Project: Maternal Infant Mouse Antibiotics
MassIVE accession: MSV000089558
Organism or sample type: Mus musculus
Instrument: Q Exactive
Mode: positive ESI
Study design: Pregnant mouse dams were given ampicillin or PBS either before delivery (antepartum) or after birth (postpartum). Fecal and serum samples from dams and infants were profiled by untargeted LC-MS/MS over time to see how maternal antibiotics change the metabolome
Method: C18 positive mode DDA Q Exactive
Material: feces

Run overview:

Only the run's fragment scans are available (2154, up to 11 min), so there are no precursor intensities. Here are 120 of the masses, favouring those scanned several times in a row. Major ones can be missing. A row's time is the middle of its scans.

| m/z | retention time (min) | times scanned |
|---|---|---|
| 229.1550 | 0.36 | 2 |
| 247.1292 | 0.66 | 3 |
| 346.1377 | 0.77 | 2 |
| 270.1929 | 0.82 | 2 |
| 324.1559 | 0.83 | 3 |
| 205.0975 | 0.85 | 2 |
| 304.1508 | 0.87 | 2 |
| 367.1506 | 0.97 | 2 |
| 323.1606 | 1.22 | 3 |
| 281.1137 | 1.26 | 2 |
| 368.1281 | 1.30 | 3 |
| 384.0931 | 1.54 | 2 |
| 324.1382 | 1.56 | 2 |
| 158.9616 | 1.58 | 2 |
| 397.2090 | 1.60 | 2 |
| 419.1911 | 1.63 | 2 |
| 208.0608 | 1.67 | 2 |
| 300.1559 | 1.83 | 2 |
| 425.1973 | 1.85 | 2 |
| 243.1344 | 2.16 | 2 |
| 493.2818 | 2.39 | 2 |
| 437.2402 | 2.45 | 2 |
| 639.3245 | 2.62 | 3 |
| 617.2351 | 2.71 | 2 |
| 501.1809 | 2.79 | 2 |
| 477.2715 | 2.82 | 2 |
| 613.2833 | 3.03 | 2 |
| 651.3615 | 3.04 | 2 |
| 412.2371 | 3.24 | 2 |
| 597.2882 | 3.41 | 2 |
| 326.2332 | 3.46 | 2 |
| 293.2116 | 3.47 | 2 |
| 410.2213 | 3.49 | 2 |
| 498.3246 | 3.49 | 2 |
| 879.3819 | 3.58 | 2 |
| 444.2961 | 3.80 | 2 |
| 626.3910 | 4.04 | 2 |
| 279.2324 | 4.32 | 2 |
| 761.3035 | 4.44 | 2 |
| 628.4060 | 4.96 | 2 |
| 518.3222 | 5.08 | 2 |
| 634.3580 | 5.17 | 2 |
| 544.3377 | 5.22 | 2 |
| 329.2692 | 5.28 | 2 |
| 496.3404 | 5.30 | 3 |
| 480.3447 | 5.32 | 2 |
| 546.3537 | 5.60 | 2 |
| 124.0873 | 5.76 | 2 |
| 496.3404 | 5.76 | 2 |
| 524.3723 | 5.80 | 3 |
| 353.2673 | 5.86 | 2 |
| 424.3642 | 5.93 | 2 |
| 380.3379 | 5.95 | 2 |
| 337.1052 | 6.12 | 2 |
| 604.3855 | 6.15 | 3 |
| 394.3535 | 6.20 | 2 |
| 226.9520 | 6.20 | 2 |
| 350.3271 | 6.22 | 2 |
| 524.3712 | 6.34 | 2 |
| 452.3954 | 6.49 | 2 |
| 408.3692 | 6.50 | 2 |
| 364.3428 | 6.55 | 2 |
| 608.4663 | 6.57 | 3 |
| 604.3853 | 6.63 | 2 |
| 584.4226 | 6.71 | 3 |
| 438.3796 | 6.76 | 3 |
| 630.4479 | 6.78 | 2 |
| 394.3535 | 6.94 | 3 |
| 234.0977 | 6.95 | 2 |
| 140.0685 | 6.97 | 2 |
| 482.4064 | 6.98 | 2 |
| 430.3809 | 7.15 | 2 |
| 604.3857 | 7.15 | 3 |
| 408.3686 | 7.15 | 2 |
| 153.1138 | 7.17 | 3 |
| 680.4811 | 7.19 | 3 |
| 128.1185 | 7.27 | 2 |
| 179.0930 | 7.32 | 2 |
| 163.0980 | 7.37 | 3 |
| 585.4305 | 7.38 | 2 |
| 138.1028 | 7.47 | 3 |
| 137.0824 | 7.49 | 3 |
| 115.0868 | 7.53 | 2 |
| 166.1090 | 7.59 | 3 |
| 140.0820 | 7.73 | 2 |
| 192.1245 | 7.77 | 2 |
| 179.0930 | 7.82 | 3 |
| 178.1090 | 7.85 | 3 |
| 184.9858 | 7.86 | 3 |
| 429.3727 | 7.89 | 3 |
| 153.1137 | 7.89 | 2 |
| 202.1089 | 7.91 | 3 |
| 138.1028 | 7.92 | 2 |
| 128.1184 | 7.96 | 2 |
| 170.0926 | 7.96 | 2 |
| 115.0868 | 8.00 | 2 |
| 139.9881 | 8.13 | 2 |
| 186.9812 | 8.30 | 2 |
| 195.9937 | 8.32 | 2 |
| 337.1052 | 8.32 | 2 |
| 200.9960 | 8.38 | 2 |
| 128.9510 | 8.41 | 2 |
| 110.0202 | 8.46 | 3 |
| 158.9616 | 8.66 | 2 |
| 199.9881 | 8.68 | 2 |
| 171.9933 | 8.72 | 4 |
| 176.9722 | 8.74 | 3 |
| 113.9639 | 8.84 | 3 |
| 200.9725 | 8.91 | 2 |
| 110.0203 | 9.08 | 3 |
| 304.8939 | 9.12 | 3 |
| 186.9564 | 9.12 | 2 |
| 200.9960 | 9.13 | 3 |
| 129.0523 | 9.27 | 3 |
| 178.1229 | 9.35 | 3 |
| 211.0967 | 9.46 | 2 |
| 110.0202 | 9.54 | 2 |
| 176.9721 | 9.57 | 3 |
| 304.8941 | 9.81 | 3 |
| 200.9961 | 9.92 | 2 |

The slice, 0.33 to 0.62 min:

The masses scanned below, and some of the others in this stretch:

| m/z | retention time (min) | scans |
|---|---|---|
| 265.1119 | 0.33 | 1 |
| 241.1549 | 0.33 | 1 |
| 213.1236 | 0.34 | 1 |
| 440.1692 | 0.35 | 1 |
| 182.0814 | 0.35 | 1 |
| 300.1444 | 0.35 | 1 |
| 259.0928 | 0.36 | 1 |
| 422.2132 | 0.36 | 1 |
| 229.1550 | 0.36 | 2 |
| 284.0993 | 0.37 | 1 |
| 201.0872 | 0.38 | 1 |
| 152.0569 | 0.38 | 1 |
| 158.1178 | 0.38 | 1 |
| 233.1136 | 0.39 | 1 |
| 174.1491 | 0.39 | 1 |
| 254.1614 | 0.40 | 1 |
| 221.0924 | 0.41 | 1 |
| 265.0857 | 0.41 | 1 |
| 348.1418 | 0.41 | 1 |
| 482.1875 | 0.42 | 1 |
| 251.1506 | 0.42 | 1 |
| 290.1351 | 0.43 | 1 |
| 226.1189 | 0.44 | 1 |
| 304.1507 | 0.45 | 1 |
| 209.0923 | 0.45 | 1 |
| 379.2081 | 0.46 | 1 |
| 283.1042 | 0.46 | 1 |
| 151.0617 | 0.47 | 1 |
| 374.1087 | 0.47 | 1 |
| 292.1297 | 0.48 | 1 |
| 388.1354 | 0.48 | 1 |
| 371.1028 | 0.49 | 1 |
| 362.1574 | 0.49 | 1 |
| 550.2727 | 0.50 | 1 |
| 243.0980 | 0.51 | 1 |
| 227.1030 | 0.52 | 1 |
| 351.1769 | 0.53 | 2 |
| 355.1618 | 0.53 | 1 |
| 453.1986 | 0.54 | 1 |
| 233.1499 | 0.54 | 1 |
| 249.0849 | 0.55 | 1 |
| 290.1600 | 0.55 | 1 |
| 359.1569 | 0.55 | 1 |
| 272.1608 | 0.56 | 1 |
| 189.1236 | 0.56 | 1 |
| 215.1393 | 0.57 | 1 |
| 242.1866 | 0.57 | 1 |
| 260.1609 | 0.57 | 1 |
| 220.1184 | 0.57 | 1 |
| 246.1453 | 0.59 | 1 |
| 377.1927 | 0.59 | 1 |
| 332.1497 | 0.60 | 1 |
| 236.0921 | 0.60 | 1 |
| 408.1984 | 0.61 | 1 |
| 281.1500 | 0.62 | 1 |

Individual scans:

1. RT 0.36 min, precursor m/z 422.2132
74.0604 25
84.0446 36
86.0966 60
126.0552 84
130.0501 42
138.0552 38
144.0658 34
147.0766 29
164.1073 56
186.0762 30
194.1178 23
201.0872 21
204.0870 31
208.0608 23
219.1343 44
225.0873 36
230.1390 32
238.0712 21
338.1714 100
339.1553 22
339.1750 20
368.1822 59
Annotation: Ion C17H32N3O9+, likely [M+H]+ of C17H31N3O9; structure open. Class: Carboxylic acids and derivatives.
Fragment ions: m/z 74.0604 C3H8NO+; m/z 84.0446 C4H6NO+; m/z 86.0966 C5H12N+; m/z 126.0552 C6H8NO2+; m/z 130.0501 C5H8NO3+; m/z 138.0552 C7H8NO2+; m/z 144.0658 C6H10NO3+; m/z 147.0766 C5H11N2O3+; m/z 164.1073 C10H14NO+; m/z 186.0762 C8H12NO4+; m/z 194.1178 C11H16NO2+; m/z 201.0872 C8H13N2O4+; m/z 204.0870 C8H14NO5+; m/z 208.0608 C10H10NO4+; m/z 219.1343 C9H19N2O4+; m/z 225.0873 C10H13N2O4+; m/z 230.1390 C11H20NO4+; m/z 338.1714 C16H24N3O5+; m/z 339.1553 C16H23N2O6+; m/z 368.1822 C17H26N3O6+ loss of 3 H2O

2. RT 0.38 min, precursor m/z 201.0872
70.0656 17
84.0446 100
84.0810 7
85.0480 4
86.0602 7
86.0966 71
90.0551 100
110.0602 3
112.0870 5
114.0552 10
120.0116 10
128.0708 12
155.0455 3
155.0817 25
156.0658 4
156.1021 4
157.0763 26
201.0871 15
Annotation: Composition C8H13N2O4+; not identified further. Class: Carboxylic acids and derivatives.
Fragment ions: m/z 70.0656 C4H8N+; m/z 84.0446 C4H6NO+; m/z 84.0810 C5H10N+; m/z 86.0602 C4H8NO+; m/z 86.0966 C5H12N+; m/z 90.0551 C3H8NO2+; m/z 114.0552 C5H8NO2+ loss of C3H5NO2; m/z 128.0708 C6H10NO2+ loss of C2H3NO2; m/z 155.0817 C7H11N2O2+ loss of CH2O2; m/z 156.0658 C7H10NO3+ loss of CH3NO; m/z 201.0871 C8H13N2O4+ (precursor)

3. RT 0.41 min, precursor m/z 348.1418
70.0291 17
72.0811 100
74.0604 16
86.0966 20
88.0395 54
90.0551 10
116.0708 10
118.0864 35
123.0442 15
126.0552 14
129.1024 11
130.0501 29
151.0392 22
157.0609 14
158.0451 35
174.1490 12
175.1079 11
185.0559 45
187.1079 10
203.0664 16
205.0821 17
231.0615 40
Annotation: Ion C13H22N3O8+, likely [M+H]+ of C13H21N3O8; structure open.
Fragment ions: m/z 70.0291 C3H4NO+; m/z 72.0811 C4H10N+; m/z 74.0604 C3H8NO+; m/z 86.0966 C5H12N+; m/z 88.0395 C3H6NO2+; m/z 90.0551 C3H8NO2+; m/z 116.0708 C5H10NO2+; m/z 118.0864 C5H12NO2+; m/z 123.0442 C7H7O2+; m/z 126.0552 C6H8NO2+; m/z 129.1024 C6H13N2O+; m/z 130.0501 C5H8NO3+; m/z 151.0392 C8H7O3+; m/z 157.0609 C6H9N2O3+; m/z 158.0451 C6H8NO4+; m/z 174.1490 C9H20NO2+; m/z 175.1079 C7H15N2O3+; m/z 185.0559 C7H9N2O4+; m/z 187.1079 C8H15N2O3+; m/z 203.0664 C7H11N2O5+; m/z 205.0821 C7H13N2O5+; m/z 231.0615 C8H11N2O6+
Candidates for C13H21N3O8 [M+H]+, with the chance of each: Asp-Asp-Val, CC(C)C(NC(=O)C(CC(=O)O)NC(=O)C(N)CC(=O)O)C(=O)O (0.47); not listed (0.53)

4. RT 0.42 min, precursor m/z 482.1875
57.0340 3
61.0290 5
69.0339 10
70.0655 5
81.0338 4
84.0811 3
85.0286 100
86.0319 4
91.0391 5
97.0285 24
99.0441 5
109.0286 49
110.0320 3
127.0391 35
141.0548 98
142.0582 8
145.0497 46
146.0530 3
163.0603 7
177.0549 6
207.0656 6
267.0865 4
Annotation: Composition C19H32NO13+; not identified further.
Fragment ions: m/z 61.0290 C2H5O2+; m/z 69.0339 C4H5O+; m/z 85.0286 C4H5O2+; m/z 91.0391 C3H7O3+; m/z 97.0285 C5H5O2+; m/z 99.0441 C5H7O2+; m/z 109.0286 C6H5O2+; m/z 127.0391 C6H7O3+; m/z 141.0548 C7H9O3+; m/z 145.0497 C6H9O4+; m/z 163.0603 C6H11O5+; m/z 177.0549 C10H9O3+; m/z 207.0656 C11H11O4+

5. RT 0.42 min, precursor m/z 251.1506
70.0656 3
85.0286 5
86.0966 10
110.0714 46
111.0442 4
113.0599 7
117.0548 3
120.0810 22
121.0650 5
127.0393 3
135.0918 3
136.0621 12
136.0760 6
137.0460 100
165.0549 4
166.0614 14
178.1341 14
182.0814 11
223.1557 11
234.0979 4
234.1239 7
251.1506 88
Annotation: Tentative composition C12H19N4O2+.
Fragment ions: m/z 85.0286 C4H5O2+; m/z 86.0966 C5H12N+; m/z 110.0714 C5H8N3+; m/z 113.0599 C6H9O2+; m/z 120.0810 C8H10N+; m/z 121.0650 C8H9O+; m/z 136.0760 C8H10NO+; m/z 137.0460 C5H5N4O+; m/z 166.0614 C7H8N3O2+ loss of C5H11N; m/z 178.1341 C10H16N3+ loss of C2H3NO2; m/z 223.1557 C11H19N4O+ loss of CO; m/z 234.1239 C12H16N3O2+ loss of NH3; m/z 251.1506 C12H19N4O2+ (precursor)

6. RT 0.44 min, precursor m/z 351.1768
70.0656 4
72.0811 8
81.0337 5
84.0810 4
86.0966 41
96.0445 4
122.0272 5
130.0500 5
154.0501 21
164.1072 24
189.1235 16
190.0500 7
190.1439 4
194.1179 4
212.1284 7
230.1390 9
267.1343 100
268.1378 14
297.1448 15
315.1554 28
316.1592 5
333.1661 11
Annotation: Ion C14H27N2O8+, likely [M+H]+ of C14H26N2O8; structure open. Class: Carboxylic acids and derivatives.
Fragment ions: m/z 72.0811 C4H10N+; m/z 81.0337 C5H5O+; m/z 86.0966 C5H12N+; m/z 96.0445 C5H6NO+; m/z 130.0500 C5H8NO3+; m/z 154.0501 C7H8NO3+; m/z 164.1072 C10H14NO+; m/z 189.1235 C8H17N2O3+; m/z 190.0500 C10H8NO3+; m/z 190.1439 C9H20NO3+; m/z 212.1284 C11H18NO3+; m/z 230.1390 C11H20NO4+; m/z 267.1343 C13H19N2O4+; m/z 297.1448 C14H21N2O5+ loss of 3 H2O; m/z 315.1554 C14H23N2O6+ loss of 2 H2O; m/z 333.1661 C14H25N2O7+ loss of H2O
Candidates for C14H26N2O8 [M+H]+, with the chance of each: CC(C)CC(NCC(=O)C(O)C(O)C(O)CO)C(=O)NCC(=O)O (in silico) (0.10); CC(C)CC(NC(C=O)C(O)C(O)C(O)CO)C(=O)NCC(=O)O (in silico) (0.03); not listed (0.87)

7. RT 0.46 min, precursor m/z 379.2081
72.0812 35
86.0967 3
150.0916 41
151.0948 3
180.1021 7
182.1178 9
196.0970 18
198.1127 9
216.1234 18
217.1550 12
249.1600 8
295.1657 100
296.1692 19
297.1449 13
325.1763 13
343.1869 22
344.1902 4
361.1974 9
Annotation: Ion C16H31N2O8+, likely [M+H]+ of C16H30N2O8; structure open. Class: Carboxylic acids and derivatives.
Fragment ions: m/z 72.0812 C4H10N+; m/z 150.0916 C9H12NO+; m/z 180.1021 C10H14NO2+; m/z 182.1178 C10H16NO2+; m/z 196.0970 C10H14NO3+; m/z 198.1127 C10H16NO3+; m/z 216.1234 C10H18NO4+; m/z 217.1550 C10H21N2O3+; m/z 249.1600 C14H21N2O2+; m/z 295.1657 C15H23N2O4+; m/z 297.1449 C14H21N2O5+; m/z 325.1763 C16H25N2O5+ loss of 3 H2O; m/z 343.1869 C16H27N2O6+ loss of 2 H2O; m/z 361.1974 C16H29N2O7+ loss of H2O
Candidates for C16H30N2O8 [M+H]+, with the chance of each: CC(C)C(NC(=O)C(NCC(=O)C(O)C(O)C(O)CO)C(C)C)C(=O)O (in silico) (0.12); CC(C)C(NC(=O)C(NCC1(O)OC(CO)C(O)C1O)C(C)C)C(=O)O (in silico) (0.04); not listed (0.84)

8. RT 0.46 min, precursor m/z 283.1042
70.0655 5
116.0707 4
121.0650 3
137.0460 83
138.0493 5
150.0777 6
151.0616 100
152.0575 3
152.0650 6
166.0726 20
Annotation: Ion C11H15N4O5+, likely [M+H]+ of C11H14N4O5; structure open.
Fragment ions: m/z 70.0655 C4H8N+; m/z 137.0460 C5H5N4O+; m/z 151.0616 C6H7N4O+
Candidates for C11H14N4O5 [M+H]+, with the chance of each: 1-Methylinosine, Cn1cnc2c(ncn2C2OC(CO)C(O)C2O)c1=O (0.06); 6-O-methylinosine, COc1ncnc2c1ncn2C1OC(CO)C(O)C1O (0.05); not listed (0.89)

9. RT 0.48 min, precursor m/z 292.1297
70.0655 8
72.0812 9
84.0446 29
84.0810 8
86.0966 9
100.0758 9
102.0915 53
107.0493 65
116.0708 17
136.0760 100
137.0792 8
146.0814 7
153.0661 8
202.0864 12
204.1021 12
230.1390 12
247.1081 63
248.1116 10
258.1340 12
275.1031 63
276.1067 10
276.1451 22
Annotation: Ion C14H18N3O4+, likely [M+H]+ of C14H17N3O4; structure open. Class: Carboxylic acids and derivatives.
Fragment ions: m/z 70.0655 C4H8N+; m/z 72.0812 C4H10N+; m/z 84.0446 C4H6NO+; m/z 84.0810 C5H10N+; m/z 86.0966 C5H12N+; m/z 100.0758 C5H10NO+; m/z 102.0915 C5H12NO+; m/z 107.0493 C7H7O+; m/z 116.0708 C5H10NO2+; m/z 136.0760 C8H10NO+; m/z 146.0814 C6H12NO3+; m/z 153.0661 C7H9N2O2+; m/z 202.0864 C12H12NO2+ loss of C2H6N2O2; m/z 204.1021 C12H14NO2+ loss of C2H4N2O2; m/z 247.1081 C13H15N2O3+ loss of CH3NO; m/z 275.1031 C14H15N2O4+ loss of NH3
Candidates for C14H17N3O4 [M+H]+, with the chance of each: NC(=O)CCC1NC(=O)C(Cc2ccc(O)cc2)NC1=O (in silico) (0.20); not listed (0.80)

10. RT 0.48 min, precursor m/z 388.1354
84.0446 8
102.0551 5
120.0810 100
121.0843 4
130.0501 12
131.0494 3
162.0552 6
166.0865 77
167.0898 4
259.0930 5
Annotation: C15H22N3O9+ fits the precursor's mass; [M+H]+ of C15H21N3O9. Structure not assigned.
Fragment ions: m/z 84.0446 C4H6NO+; m/z 102.0551 C4H8NO2+; m/z 120.0810 C8H10N+; m/z 130.0501 C5H8NO3+; m/z 162.0552 C9H8NO2+; m/z 166.0865 C9H12NO2+; m/z 259.0930 C10H15N2O6+

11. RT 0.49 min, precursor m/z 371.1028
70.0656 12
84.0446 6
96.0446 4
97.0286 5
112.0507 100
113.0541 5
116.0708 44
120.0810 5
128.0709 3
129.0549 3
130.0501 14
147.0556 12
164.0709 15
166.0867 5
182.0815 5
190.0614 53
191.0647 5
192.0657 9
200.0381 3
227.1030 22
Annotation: Tentative composition C14H19N4O6S+.
Fragment ions: m/z 70.0656 C4H8N+; m/z 84.0446 C4H6NO+; m/z 97.0286 C5H5O2+; m/z 112.0507 C4H6N3O+; m/z 116.0708 C5H10NO2+; m/z 120.0810 C8H10N+; m/z 130.0501 C5H8NO3+; m/z 147.0556 C8H7N2O+; m/z 164.0709 C9H10NO2+; m/z 166.0867 C9H12NO2+; m/z 182.0815 C9H12NO3+; m/z 190.0614 C9H8N3O2+; m/z 227.1030 C10H15N2O4+

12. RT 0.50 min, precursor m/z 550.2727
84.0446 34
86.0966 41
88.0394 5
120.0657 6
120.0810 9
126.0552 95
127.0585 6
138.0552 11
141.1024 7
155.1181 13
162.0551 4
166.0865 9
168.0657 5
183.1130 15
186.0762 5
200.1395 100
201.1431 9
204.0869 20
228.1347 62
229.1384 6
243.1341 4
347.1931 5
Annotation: Ion C22H40N5O11+, likely [M+H]+ of C22H39N5O11; structure open.
Fragment ions: m/z 84.0446 C4H6NO+; m/z 86.0966 C5H12N+; m/z 88.0394 C3H6NO2+; m/z 120.0657 C4H10NO3+; m/z 120.0810 C8H10N+; m/z 126.0552 C6H8NO2+; m/z 138.0552 C7H8NO2+; m/z 141.1024 C7H13N2O+; m/z 155.1181 C8H15N2O+; m/z 162.0551 C9H8NO2+; m/z 166.0865 C9H12NO2+; m/z 168.0657 C8H10NO3+; m/z 183.1130 C9H15N2O2+; m/z 186.0762 C8H12NO4+; m/z 200.1395 C9H18N3O2+; m/z 204.0869 C8H14NO5+; m/z 228.1347 C10H18N3O3+; m/z 243.1341 C11H19N2O4+; m/z 347.1931 C14H27N4O6+
Candidates for C22H39N5O11 [M+H]+, with the chance of each: CCC(C)C(NC(=O)C(N)CC(=O)NC1OC(CO)C(O)C(O)C1NC(C)=O)C(=O)NC(C(=O)O)C(C)O (in silico) (0.08); CCC(C)C(NC(=O)C(N)CC(N)=O)C(=O)NC(C(=O)O)C(C)OC1OC(CO)C(O)C(O)C1NC(C)=O (in silico) (0.03); not listed (0.89)

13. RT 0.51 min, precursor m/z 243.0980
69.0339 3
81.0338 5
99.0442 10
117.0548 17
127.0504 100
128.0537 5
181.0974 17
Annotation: Level 2: Thymidine | C10H14N2O5 | [M+H]+ | Cc1cn(C2CC(O)C(CO)O2)c(=O)[nH]c1=O. (Pyrimidine nucleosides).
Fragment ions: m/z 69.0339 C4H5O+; m/z 81.0338 C5H5O+; m/z 99.0442 C5H7O2+; m/z 117.0548 C5H9O3+ (*C1CC(O)C(CO)O1); m/z 127.0504 C5H7N2O2+ (*n1cc(C)c(=O)[nH]c1=O)

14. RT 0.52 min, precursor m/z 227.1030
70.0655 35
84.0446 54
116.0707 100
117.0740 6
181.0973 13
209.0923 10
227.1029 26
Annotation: PyroGlu-Pro, C10H14N2O4, [M+H]+, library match (level 2). SMILES O=C1CCC(C(=O)N2CCCC2C(=O)O)N1. Class: Organic acids and derivatives > Carboxylic acids and derivatives.
Fragment ions: m/z 70.0655 C4H8N+ pyrrolinium (proline/pyrrolidine immonium); m/z 84.0446 C4H6NO+ (*C1CCC(=O)N1); m/z 116.0707 C5H10NO2+; m/z 181.0973 C9H13N2O2+ loss of CH2O2; m/z 209.0923 C10H13N2O3+ loss of H2O; m/z 227.1029 C10H15N2O4+ (precursor)

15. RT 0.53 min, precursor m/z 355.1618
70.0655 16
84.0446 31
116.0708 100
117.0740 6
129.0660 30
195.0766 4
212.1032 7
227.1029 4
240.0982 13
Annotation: Ion C15H23N4O6+, likely [M+H]+ of C15H22N4O6; structure open. Class: Polypeptides.
Fragment ions: m/z 70.0655 C4H8N+; m/z 84.0446 C4H6NO+; m/z 116.0708 C5H10NO2+; m/z 129.0660 C5H9N2O2+; m/z 195.0766 C9H11N2O3+; m/z 212.1032 C9H14N3O3+; m/z 240.0982 C10H14N3O4+
Candidates for C15H22N4O6 [M+H]+, with the chance of each: NC(=O)CCC(NC(=O)C1CCC(=O)N1)C(=O)N1CCCC1C(=O)O (in silico) (0.22); not listed (0.78)

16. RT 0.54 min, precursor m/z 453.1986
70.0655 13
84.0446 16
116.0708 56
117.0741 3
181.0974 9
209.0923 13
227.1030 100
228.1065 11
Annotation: Elutes with scan 14, and the two masses fit one molecule, C10H14N2O4, as [M+H]+ there and [2M+H]+ here. The ion is then C20H29N4O8+.
Fragment ions: m/z 70.0655 C4H8N+; m/z 84.0446 C4H6NO+; m/z 116.0708 C5H10NO2+; m/z 181.0974 C9H13N2O2+; m/z 209.0923 C10H13N2O3+; m/z 227.1030 C10H15N2O4+

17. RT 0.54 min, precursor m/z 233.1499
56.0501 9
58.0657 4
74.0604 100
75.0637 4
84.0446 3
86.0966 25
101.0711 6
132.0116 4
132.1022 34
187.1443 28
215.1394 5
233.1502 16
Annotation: Composition C10H21N2O4+; not identified further. Class: Carboxylic acids and derivatives.
Fragment ions: m/z 56.0501 C3H6N+; m/z 74.0604 C3H8NO+; m/z 86.0966 C5H12N+; m/z 101.0711 C4H9N2O+; m/z 132.1022 C6H14NO2+; m/z 187.1443 C9H19N2O2+ loss of CH2O2; m/z 215.1394 C10H19N2O3+ loss of H2O; m/z 233.1502 C10H21N2O4+ (precursor)

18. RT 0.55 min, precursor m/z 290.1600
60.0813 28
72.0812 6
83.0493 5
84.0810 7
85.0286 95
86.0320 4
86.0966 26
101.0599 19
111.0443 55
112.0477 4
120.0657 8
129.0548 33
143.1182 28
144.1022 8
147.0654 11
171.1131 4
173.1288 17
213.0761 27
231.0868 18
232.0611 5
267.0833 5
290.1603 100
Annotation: Fragments are those of a acylcarnitine. Mass fits CAR 6:1;O2, C13H23NO6, as [M+H]+.
Fragment ions: m/z 60.0813 C3H10N+; m/z 72.0812 C4H10N+; m/z 83.0493 C5H7O+; m/z 84.0810 C5H10N+; m/z 85.0286 C4H5O2+; m/z 86.0966 C5H12N+; m/z 101.0599 C5H9O2+; m/z 111.0443 C6H7O2+; m/z 120.0657 C4H10NO3+; m/z 129.0548 C6H9O3+; m/z 144.1022 C7H14NO2+; m/z 147.0654 C6H11O4+; m/z 213.0761 C10H13O5+; m/z 231.0868 C10H15O6+ loss of C3H9N; m/z 290.1603 C13H24NO6+ (precursor)

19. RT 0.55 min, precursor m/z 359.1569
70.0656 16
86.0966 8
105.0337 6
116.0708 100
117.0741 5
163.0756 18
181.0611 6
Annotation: Best formula C14H22N4O7 as [M+H]+; not identified further.
Fragment ions: m/z 70.0656 C4H8N+; m/z 86.0966 C5H12N+; m/z 105.0337 C7H5O+; m/z 116.0708 C5H10NO2+; m/z 163.0756 C10H11O2+; m/z 181.0611 C8H9N2O3+

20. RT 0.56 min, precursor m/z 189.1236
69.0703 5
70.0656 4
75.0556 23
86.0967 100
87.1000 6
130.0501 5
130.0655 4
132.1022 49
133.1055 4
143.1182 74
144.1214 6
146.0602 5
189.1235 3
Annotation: Ion C8H17N2O3+, likely [M+H]+ of C8H16N2O3; structure open. Class: Carboxylic acids and derivatives.
Fragment ions: m/z 69.0703 C5H9+; m/z 70.0656 C4H8N+; m/z 75.0556 C2H7N2O+; m/z 86.0967 C5H12N+; m/z 130.0501 C5H8NO3+ loss of C3H9N; m/z 132.1022 C6H14NO2+ loss of C2H3NO; m/z 143.1182 C7H15N2O+ loss of CH2O2; m/z 189.1235 C8H17N2O3+ (precursor)
Candidates for C8H16N2O3 [M+H]+, with the chance of each: Gly-Ile, CCC(C)C(NC(=O)CN)C(=O)O (0.15); Gly-Leu, CC(C)CC(NC(=O)CN)C(=O)O (0.12); not listed (0.73)

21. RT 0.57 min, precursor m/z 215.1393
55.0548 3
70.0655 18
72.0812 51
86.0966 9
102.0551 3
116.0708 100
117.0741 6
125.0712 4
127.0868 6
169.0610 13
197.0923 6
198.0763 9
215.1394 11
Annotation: [M+H]+, C10H18N2O3, CC(C)C(N)C(=O)N1CCCC1C(=O)O, Valylproline [level 2]. Belongs to Organic acids and derivatives > Carboxylic acids and derivatives.
Fragment ions: m/z 55.0548 C4H7+; m/z 70.0655 C4H8N+ pyrrolinium (proline/pyrrolidine immonium); m/z 72.0812 C4H10N+ valine immonium; m/z 86.0966 C5H12N+; m/z 116.0708 C5H10NO2+ (*N1CCCC1C(=O)O); m/z 125.0712 C6H9N2O+ loss of C4H10O2; m/z 127.0868 C6H11N2O+ loss of C4H8O2; m/z 215.1394 C10H19N2O3+ (precursor)

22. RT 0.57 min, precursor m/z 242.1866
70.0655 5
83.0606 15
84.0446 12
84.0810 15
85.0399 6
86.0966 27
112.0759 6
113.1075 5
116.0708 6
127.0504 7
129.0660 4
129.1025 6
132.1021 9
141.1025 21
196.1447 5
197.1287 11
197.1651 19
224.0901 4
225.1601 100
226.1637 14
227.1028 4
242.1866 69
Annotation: Ion C12H24N3O2+, likely [M+H]+ of C12H23N3O2; structure open.
Fragment ions: m/z 70.0655 C4H8N+; m/z 83.0606 C4H7N2+; m/z 84.0446 C4H6NO+; m/z 84.0810 C5H10N+; m/z 85.0399 C3H5N2O+; m/z 86.0966 C5H12N+; m/z 112.0759 C6H10NO+; m/z 113.1075 C6H13N2+; m/z 116.0708 C5H10NO2+; m/z 127.0504 C5H7N2O2+; m/z 129.1025 C6H13N2O+; m/z 132.1021 C6H14NO2+; m/z 141.1025 C7H13N2O+; m/z 196.1447 C10H18N3O+ loss of C2H6O; m/z 197.1287 C10H17N2O2+ loss of C2H7N; m/z 197.1651 C11H21N2O+ loss of CH3NO; m/z 225.1601 C12H21N2O2+ loss of NH3; m/z 242.1866 C12H24N3O2+ (precursor)
Candidates for C12H23N3O2 [M+H]+, with the chance of each: 3-(4-aminobutyl)-6-(2-methylpropyl)piperazine-2,5-dione, CC(C)CC1NC(=O)C(CCCCN)NC1=O (0.40); 3-(4-aminobutyl)-6-[(2S)-butan-2-yl]piperazine-2,5-dione, CCC(C)C1NC(=O)C(CCCCN)NC1=O (in silico) (0.10); not listed (0.50)

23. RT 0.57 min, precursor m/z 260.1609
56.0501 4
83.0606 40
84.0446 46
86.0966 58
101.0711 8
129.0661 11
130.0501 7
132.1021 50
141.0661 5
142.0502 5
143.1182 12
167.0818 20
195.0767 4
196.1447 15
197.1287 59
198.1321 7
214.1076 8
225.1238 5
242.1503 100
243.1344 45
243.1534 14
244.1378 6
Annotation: Ion C11H22N3O4+, likely [M+H]+ of C11H21N3O4; structure open. Class: Carboxylic acids and derivatives.
Fragment ions: m/z 56.0501 C3H6N+; m/z 83.0606 C4H7N2+; m/z 84.0446 C4H6NO+; m/z 86.0966 C5H12N+; m/z 101.0711 C4H9N2O+; m/z 129.0661 C5H9N2O2+; m/z 130.0501 C5H8NO3+; m/z 132.1021 C6H14NO2+; m/z 141.0661 C6H9N2O2+; m/z 142.0502 C6H8NO3+; m/z 143.1182 C7H15N2O+; m/z 167.0818 C8H11N2O2+; m/z 196.1447 C10H18N3O+ loss of CH2O2 + H2O; m/z 197.1287 C10H17N2O2+ loss of CH5NO2; m/z 214.1076 C10H16NO4+ loss of CH6N2; m/z 225.1238 C11H17N2O3+ loss of H2O + NH3; m/z 242.1503 C11H20N3O3+ loss of H2O; m/z 243.1344 C11H19N2O4+ loss of NH3
Candidates for C11H21N3O4 [M+H]+, with the chance of each: Gln-Ile, CCC(C)C(NC(=O)C(N)CCC(N)=O)C(=O)O (0.10); Gln-Leu, CC(C)CC(NC(=O)C(N)CCC(N)=O)C(=O)O (0.06); not listed (0.84)

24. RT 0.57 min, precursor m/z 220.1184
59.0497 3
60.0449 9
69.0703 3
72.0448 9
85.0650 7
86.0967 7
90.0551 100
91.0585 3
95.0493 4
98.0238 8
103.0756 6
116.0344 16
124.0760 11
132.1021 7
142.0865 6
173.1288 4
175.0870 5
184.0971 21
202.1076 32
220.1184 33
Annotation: [M+H]+, C9H17NO5, CC(C)(CO)C(O)C(=O)NCCC(=O)O, pantothenic acid [level 2]. (Organic oxygen compounds > Organooxygen compounds).
Fragment ions: m/z 59.0497 C3H7O+; m/z 69.0703 C5H9+; m/z 72.0448 C3H6NO+; m/z 85.0650 C5H9O+; m/z 86.0967 C5H12N+; m/z 90.0551 C3H8NO2+; m/z 95.0493 C6H7O+; m/z 98.0238 C4H4NO2+; m/z 103.0756 C5H11O2+ (*C(O)C(C)(C)CO); m/z 116.0344 C4H6NO3+ (*C(=O)NCCC(=O)O); m/z 124.0760 C7H10NO+; m/z 142.0865 C7H12NO2+ loss of C2H6O3; m/z 184.0971 C9H14NO3+ loss of 2 H2O; m/z 202.1076 C9H16NO4+ loss of H2O; m/z 220.1184 C9H18NO5+ (precursor)

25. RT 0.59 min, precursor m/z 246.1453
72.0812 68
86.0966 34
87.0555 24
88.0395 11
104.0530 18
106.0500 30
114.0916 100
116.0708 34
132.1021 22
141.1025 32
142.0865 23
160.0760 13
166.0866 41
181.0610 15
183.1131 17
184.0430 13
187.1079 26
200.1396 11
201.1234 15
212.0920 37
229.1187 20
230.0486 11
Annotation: Ion C10H20N3O4+, likely [M+H]+ of C10H19N3O4; structure open. Class: Carboxylic acids and derivatives.
Fragment ions: m/z 72.0812 C4H10N+; m/z 86.0966 C5H12N+; m/z 87.0555 C3H7N2O+; m/z 88.0395 C3H6NO2+; m/z 106.0500 C3H8NO3+; m/z 114.0916 C6H12NO+; m/z 116.0708 C5H10NO2+; m/z 132.1021 C6H14NO2+; m/z 141.1025 C7H13N2O+; m/z 142.0865 C7H12NO2+; m/z 166.0866 C9H12NO2+; m/z 183.1131 C9H15N2O2+ loss of CH5NO2; m/z 187.1079 C8H15N2O3+ loss of C2H5NO; m/z 200.1396 C9H18N3O2+ loss of CH2O2; m/z 201.1234 C9H17N2O3+ loss of CH3NO; m/z 229.1187 C10H17N2O4+ loss of NH3
Candidates for C10H19N3O4 [M+H]+, with the chance of each: Asparaginyl-Isoleucine, CCC(C)C(NC(=O)C(N)CC(N)=O)C(=O)O (0.18); Asn-Leu, CC(C)CC(NC(=O)C(N)CC(N)=O)C(=O)O (0.07); not listed (0.75)

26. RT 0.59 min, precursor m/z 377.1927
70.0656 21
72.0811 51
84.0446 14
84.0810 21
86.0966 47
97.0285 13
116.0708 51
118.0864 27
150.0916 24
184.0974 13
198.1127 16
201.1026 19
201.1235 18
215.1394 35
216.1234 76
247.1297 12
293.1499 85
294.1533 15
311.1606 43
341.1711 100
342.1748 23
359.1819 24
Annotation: Ion C16H29N2O8+, likely [M+H]+ of C16H28N2O8; structure open. Class: Carboxylic acids and derivatives.
Fragment ions: m/z 70.0656 C4H8N+; m/z 72.0811 C4H10N+; m/z 84.0446 C4H6NO+; m/z 84.0810 C5H10N+; m/z 86.0966 C5H12N+; m/z 97.0285 C5H5O2+; m/z 116.0708 C5H10NO2+; m/z 118.0864 C5H12NO2+; m/z 150.0916 C9H12NO+; m/z 184.0974 C9H14NO3+; m/z 198.1127 C10H16NO3+; m/z 201.1026 C12H13N2O+; m/z 201.1235 C9H17N2O3+; m/z 215.1394 C10H19N2O3+; m/z 216.1234 C10H18NO4+; m/z 247.1297 C10H19N2O5+; m/z 293.1499 C15H21N2O4+; m/z 311.1606 C15H23N2O5+; m/z 341.1711 C16H25N2O6+ loss of 2 H2O; m/z 359.1819 C16H27N2O7+ loss of H2O

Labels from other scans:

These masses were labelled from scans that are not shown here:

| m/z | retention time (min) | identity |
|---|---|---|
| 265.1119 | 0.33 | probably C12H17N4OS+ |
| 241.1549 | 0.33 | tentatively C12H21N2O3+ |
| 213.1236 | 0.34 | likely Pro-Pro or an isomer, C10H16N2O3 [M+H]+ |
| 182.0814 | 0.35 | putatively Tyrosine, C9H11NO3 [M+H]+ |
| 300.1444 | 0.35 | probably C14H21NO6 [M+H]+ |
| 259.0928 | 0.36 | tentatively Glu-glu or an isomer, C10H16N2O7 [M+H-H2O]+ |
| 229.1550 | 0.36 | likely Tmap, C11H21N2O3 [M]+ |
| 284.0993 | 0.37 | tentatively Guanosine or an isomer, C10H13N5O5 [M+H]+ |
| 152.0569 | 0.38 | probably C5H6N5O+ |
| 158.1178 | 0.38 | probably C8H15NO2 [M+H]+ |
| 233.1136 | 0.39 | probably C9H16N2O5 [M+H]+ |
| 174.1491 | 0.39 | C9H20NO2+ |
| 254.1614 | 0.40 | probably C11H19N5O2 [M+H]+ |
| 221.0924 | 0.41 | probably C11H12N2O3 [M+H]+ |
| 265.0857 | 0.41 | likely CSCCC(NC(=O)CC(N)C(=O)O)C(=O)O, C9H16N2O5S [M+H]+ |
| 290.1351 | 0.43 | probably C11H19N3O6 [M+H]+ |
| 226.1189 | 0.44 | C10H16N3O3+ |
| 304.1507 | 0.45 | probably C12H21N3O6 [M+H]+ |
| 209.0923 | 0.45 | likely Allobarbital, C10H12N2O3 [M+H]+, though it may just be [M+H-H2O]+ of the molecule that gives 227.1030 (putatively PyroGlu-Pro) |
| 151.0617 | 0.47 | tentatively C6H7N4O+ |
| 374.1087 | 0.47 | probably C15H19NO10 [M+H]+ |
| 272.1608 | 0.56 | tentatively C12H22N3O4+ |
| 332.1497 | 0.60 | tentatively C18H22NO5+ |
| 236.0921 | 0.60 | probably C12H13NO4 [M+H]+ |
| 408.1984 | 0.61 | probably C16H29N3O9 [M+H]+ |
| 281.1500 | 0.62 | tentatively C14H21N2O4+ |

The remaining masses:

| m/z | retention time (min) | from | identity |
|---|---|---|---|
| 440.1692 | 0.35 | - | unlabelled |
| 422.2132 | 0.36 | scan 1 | probably C17H31N3O9 [M+H]+ |
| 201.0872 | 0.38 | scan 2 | C8H13N2O4+ |
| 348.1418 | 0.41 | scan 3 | probably C13H21N3O8 [M+H]+ |
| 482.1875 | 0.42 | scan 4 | C19H32NO13+ |
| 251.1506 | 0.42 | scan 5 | tentatively C12H19N4O2+ |
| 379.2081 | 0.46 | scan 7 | probably C16H30N2O8 [M+H]+ |
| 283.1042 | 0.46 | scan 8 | probably C11H14N4O5 [M+H]+ |
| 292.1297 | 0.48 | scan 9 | probably C14H17N3O4 [M+H]+ |
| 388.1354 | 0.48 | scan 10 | probably C15H21N3O9 [M+H]+ |
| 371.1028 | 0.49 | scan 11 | tentatively C14H19N4O6S+ |
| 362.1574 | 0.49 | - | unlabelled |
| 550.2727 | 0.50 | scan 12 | probably C22H39N5O11 [M+H]+ |
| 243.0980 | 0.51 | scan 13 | putatively Thymidine, C10H14N2O5 [M+H]+ |
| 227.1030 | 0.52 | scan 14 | putatively PyroGlu-Pro, C10H14N2O4 [M+H]+ |
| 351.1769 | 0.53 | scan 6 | probably C14H26N2O8 [M+H]+ |
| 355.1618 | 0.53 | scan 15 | probably C15H22N4O6 [M+H]+ |
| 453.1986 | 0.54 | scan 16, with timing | probably [2M+H]+ of the molecule that gives 227.1030 (putatively PyroGlu-Pro) |
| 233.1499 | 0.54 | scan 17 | C10H21N2O4+ |
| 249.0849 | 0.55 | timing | probably [M+Na]+ of the molecule that gives 227.1030 (putatively PyroGlu-Pro) |
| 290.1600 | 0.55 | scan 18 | CAR 6:1;O2, C13H23NO6 [M+H]+ |
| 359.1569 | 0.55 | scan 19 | probably C14H22N4O7 [M+H]+ |
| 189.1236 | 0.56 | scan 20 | probably C8H16N2O3 [M+H]+ |
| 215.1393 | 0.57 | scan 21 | putatively Valylproline, C10H18N2O3 [M+H]+ |
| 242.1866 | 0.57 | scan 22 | probably C12H23N3O2 [M+H]+ |
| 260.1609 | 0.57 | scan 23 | probably C11H21N3O4 [M+H]+ |
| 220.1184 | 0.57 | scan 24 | putatively pantothenic acid, C9H17NO5 [M+H]+ |
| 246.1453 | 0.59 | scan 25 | probably C10H19N3O4 [M+H]+ |
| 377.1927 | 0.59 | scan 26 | probably C16H28N2O8 [M+H]+ |

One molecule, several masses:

- At 0.52 min, 3 masses probably come from one molecule, putatively PyroGlu-Pro (C10H14N2O4): 227.1030 [M+H]+, 249.0849 [M+Na]+ and 453.1986 [2M+H]+.